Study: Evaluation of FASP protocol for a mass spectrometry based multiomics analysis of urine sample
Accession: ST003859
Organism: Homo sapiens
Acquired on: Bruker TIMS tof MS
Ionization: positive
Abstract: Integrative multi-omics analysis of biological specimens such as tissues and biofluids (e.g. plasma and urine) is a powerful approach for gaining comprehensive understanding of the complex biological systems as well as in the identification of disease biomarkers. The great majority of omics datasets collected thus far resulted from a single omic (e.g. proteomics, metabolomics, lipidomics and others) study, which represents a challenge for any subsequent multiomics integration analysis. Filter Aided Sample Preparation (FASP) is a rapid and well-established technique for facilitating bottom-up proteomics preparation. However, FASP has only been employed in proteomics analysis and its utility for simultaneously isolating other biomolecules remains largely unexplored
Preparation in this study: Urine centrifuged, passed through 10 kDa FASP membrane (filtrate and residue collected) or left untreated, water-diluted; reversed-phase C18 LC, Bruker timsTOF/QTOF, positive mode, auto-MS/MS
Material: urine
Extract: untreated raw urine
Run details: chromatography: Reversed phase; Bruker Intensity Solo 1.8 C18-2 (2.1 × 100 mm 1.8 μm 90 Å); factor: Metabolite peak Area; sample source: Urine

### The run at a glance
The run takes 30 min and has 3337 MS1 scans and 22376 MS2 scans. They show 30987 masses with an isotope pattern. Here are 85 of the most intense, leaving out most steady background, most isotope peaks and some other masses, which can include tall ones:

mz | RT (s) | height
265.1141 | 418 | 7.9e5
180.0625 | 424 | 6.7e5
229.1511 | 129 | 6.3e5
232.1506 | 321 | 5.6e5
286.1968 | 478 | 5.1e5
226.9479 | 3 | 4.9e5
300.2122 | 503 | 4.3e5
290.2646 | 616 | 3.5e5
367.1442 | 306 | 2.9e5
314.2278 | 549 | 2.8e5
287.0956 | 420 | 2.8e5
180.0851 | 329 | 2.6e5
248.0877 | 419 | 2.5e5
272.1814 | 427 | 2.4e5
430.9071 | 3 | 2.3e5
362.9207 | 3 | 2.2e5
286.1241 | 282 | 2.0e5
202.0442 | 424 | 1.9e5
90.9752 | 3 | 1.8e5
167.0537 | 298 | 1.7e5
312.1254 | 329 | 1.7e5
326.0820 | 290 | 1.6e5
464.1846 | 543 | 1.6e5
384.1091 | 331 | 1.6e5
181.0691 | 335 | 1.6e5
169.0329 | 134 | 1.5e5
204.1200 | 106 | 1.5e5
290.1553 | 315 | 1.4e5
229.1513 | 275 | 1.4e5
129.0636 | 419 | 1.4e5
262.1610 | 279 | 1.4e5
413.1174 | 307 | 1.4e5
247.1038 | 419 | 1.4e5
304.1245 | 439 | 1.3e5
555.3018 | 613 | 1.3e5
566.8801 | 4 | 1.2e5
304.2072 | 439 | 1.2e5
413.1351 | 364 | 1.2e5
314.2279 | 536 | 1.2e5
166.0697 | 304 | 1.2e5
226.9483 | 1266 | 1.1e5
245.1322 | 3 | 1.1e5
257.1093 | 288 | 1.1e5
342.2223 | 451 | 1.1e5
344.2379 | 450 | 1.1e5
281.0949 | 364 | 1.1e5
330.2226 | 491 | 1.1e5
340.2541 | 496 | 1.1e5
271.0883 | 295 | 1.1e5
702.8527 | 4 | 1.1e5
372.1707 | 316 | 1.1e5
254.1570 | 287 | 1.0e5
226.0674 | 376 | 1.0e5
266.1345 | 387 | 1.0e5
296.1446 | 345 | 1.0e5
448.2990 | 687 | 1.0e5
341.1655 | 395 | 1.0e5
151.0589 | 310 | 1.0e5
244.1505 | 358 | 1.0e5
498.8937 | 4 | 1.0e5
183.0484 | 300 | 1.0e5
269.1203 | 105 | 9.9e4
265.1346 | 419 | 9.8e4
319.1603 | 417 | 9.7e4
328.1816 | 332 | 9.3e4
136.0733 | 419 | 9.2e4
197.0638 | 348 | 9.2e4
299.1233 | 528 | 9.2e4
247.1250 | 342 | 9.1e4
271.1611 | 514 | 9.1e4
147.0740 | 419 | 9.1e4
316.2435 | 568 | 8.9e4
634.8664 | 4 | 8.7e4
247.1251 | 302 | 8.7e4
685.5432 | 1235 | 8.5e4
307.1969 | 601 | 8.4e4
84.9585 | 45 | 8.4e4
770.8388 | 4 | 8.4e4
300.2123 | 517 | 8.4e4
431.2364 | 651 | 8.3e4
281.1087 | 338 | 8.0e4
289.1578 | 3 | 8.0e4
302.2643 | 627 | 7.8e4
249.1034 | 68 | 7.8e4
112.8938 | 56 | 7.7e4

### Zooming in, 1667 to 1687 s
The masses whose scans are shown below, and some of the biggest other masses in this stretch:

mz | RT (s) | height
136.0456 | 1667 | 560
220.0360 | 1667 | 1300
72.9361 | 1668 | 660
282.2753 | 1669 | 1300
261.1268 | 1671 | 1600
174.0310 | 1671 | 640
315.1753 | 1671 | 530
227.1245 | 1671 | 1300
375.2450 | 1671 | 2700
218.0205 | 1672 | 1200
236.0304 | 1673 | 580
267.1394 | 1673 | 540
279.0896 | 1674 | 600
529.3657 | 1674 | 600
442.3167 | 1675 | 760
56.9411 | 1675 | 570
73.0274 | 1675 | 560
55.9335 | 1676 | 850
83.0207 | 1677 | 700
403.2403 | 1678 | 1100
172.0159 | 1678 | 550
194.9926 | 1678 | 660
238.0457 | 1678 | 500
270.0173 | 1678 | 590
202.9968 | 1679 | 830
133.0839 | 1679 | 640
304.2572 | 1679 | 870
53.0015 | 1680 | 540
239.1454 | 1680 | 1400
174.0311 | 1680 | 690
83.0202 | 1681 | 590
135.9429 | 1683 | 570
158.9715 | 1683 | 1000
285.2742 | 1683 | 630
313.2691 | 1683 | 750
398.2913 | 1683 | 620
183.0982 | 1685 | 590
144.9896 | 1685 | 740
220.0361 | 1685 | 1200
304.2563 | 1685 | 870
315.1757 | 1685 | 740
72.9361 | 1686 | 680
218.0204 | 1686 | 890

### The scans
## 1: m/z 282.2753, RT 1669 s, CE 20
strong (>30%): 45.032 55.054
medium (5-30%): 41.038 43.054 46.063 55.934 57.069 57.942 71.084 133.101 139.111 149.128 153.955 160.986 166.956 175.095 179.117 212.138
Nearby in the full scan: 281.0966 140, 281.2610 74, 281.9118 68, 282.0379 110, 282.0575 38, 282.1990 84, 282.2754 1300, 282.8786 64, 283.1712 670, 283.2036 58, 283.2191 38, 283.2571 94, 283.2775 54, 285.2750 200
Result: Ion formula C18H36NO+; adduct and structure open. This scan alone may not settle the call. Confidence 0.95.
Possible structures for C18H35NO [M+H]+ (probability): 5-tetradecylpyrrolidin-2-one, CCCCCCCCCCCCCCC1CCC(=O)N1, p=0.11; 3-hexadecylaziridin-2-one, CCCCCCCCCCCCCCCCC1NC1=O, p=0.03; not listed, p=0.86

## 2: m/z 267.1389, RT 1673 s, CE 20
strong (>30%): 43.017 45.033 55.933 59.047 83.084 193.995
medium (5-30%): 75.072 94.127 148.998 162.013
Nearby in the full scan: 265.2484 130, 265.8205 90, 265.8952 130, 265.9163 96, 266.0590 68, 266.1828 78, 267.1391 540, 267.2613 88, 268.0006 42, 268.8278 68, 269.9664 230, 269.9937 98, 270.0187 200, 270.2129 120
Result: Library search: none. No confident formula. By mass alone: 83.084 C6H11+, 59.047 C3H7O+, 45.033 C2H5O+, 43.017 C2H3O+.

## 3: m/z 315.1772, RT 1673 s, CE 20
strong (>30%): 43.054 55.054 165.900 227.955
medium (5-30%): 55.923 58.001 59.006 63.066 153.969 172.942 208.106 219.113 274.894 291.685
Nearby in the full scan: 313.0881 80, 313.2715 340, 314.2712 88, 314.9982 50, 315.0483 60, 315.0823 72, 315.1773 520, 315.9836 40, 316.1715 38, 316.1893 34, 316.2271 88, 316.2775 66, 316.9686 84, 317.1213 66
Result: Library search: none. No confident formula. By mass alone: 55.054 C4H7+, 43.054 C3H7+.

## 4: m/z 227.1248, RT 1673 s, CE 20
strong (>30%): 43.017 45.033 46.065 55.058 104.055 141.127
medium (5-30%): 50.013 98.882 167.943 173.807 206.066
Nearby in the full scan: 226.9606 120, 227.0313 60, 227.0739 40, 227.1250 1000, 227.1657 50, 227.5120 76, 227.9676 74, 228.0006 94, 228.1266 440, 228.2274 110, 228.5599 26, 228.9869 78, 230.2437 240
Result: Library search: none. No confident formula. Neutral losses: C3H2O3 to 141.127. By mass alone: 46.065 C2H8N+, 45.033 C2H5O+, 43.017 C2H3O+.

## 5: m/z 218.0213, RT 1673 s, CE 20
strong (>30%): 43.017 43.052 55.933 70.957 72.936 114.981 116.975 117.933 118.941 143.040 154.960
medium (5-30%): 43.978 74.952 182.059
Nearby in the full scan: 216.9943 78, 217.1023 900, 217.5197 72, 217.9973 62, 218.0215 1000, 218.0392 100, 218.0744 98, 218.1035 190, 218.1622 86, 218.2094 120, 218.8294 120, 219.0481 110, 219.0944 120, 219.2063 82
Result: Likely inorganic or metal-containing ion. Confidence 0.65.

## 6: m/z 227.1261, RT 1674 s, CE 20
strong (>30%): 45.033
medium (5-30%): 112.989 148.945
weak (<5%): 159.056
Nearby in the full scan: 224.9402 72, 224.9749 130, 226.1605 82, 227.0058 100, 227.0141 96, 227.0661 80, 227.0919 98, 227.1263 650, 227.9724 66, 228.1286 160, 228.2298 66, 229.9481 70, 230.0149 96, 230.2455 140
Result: Tentative composition C12H19O4+. Confidence 0.60.

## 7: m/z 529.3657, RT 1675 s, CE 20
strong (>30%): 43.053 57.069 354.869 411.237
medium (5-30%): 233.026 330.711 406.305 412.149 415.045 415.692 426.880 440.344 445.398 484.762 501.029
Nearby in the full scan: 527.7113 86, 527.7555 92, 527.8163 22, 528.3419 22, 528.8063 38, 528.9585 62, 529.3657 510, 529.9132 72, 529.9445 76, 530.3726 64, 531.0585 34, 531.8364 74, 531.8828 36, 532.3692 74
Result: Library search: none. No confident formula. By mass alone: 57.069 C4H9+, 43.053 C3H7+.

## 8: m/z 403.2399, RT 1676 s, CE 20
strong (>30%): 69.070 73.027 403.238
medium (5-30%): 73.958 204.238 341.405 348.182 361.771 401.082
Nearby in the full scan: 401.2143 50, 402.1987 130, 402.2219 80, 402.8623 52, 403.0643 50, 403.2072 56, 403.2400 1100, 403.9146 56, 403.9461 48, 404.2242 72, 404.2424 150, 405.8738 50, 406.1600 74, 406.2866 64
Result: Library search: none. No confident formula. By mass alone: 73.027 C3H5O2+, 69.070 C5H9+.

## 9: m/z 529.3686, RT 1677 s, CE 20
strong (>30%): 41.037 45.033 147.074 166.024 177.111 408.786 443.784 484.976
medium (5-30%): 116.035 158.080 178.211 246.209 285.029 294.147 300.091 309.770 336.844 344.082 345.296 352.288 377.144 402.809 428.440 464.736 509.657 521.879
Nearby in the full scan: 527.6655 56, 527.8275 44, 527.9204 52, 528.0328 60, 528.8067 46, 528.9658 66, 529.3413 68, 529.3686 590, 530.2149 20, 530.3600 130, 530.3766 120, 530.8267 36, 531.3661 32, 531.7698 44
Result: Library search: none. No confident formula. By mass alone: 147.074 C5H11N2O3+, 45.033 C2H5O+, 41.037 C3H5+.

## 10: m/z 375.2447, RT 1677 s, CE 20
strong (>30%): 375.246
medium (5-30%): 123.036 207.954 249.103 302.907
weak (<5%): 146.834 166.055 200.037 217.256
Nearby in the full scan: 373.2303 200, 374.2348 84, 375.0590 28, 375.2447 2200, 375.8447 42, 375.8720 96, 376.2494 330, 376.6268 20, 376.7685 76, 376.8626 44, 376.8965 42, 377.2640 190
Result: Tentative composition C21H36NaO4+. Another ion of the same compound would help confirm this.

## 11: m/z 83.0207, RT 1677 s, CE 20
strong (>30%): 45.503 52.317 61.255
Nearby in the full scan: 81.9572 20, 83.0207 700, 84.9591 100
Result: Ion formula CH4N2NaO+; adduct and structure open. Another ion of the same compound would help confirm this. Some main peaks are unassigned, so the spectrum may be mixed.

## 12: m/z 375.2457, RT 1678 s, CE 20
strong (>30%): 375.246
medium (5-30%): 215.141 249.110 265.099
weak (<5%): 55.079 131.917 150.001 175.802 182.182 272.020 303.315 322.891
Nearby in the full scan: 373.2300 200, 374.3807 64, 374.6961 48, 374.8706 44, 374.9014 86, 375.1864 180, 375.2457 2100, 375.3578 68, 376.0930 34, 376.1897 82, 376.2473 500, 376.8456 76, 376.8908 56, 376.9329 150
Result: Tentative composition C21H36NaO4+. Another ion of the same compound would help confirm this.

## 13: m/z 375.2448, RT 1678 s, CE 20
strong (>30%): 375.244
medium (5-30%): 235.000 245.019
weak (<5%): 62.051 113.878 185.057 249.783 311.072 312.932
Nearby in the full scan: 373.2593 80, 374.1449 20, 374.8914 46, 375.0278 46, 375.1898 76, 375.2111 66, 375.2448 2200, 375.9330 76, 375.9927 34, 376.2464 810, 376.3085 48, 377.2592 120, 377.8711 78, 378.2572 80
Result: Tentative composition C21H36NaO4+. Another ion of the same compound would help confirm this.

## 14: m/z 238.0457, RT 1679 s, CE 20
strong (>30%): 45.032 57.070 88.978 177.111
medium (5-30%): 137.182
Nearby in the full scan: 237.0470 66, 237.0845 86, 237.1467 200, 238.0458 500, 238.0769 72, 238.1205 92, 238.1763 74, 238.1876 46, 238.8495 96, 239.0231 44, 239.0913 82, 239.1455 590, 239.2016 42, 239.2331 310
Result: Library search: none. Formula candidates: C7H13NO6P+, score 0.29. By mass alone: 57.070 C4H9+, 45.032 C2H5O+.

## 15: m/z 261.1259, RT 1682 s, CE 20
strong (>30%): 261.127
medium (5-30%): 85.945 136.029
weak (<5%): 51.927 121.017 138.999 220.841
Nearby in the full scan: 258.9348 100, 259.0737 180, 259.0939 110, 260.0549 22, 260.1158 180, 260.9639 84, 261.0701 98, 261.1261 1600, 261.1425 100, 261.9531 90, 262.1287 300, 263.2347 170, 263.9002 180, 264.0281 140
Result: Tentative composition C10H22NaO6+. Another ion of the same compound would help confirm this.

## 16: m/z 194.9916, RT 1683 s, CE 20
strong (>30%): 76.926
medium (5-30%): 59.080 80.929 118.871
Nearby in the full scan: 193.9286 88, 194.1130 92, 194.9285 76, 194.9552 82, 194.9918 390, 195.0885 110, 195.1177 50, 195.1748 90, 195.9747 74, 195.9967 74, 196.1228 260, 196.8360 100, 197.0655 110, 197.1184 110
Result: Likely inorganic or metal-containing ion. Confidence 0.65. The spectrum may be mixed.

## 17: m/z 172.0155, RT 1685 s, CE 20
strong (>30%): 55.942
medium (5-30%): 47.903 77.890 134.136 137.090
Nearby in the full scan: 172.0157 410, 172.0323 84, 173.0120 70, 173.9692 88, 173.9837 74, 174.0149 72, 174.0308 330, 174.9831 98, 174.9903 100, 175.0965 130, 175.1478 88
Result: Likely inorganic or metal-containing ion. Confidence 0.65.

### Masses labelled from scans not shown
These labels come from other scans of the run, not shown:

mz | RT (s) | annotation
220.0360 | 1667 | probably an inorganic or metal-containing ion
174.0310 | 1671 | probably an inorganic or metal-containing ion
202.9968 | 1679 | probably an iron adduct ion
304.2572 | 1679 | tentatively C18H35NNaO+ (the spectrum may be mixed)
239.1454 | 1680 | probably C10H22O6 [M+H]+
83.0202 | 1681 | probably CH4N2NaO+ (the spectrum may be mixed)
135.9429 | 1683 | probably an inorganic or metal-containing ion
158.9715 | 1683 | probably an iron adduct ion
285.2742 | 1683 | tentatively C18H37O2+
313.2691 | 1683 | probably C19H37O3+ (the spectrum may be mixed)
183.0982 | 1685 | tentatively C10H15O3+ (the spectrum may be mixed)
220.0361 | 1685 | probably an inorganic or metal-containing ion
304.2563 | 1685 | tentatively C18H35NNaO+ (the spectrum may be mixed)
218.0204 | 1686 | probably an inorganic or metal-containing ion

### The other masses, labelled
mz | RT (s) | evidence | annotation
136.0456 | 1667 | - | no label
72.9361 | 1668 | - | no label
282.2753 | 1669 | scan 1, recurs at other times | probably C18H36NO+ (perhaps background, or a peak's tail)
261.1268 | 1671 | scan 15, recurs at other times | tentatively C10H22NaO6+ (perhaps background, or a peak's tail)
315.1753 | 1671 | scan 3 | no label
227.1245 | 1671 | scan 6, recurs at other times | tentatively C12H19O4+ (perhaps background, or a peak's tail)
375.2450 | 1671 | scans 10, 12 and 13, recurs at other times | tentatively C21H36NaO4+ (perhaps background, or a peak's tail)
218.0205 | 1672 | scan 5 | probably an inorganic or metal-containing ion
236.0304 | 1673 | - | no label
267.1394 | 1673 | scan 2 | no label
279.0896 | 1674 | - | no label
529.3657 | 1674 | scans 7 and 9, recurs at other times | no label (perhaps background, or a peak's tail)
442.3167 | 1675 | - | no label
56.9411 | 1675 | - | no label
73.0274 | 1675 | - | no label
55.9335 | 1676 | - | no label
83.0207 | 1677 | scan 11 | probably CH4N2NaO+ (the spectrum may be mixed)
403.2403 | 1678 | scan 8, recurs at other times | no label (perhaps background, or a peak's tail)
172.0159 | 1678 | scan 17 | probably an inorganic or metal-containing ion
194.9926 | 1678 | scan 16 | probably an inorganic or metal-containing ion
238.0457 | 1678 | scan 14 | no label
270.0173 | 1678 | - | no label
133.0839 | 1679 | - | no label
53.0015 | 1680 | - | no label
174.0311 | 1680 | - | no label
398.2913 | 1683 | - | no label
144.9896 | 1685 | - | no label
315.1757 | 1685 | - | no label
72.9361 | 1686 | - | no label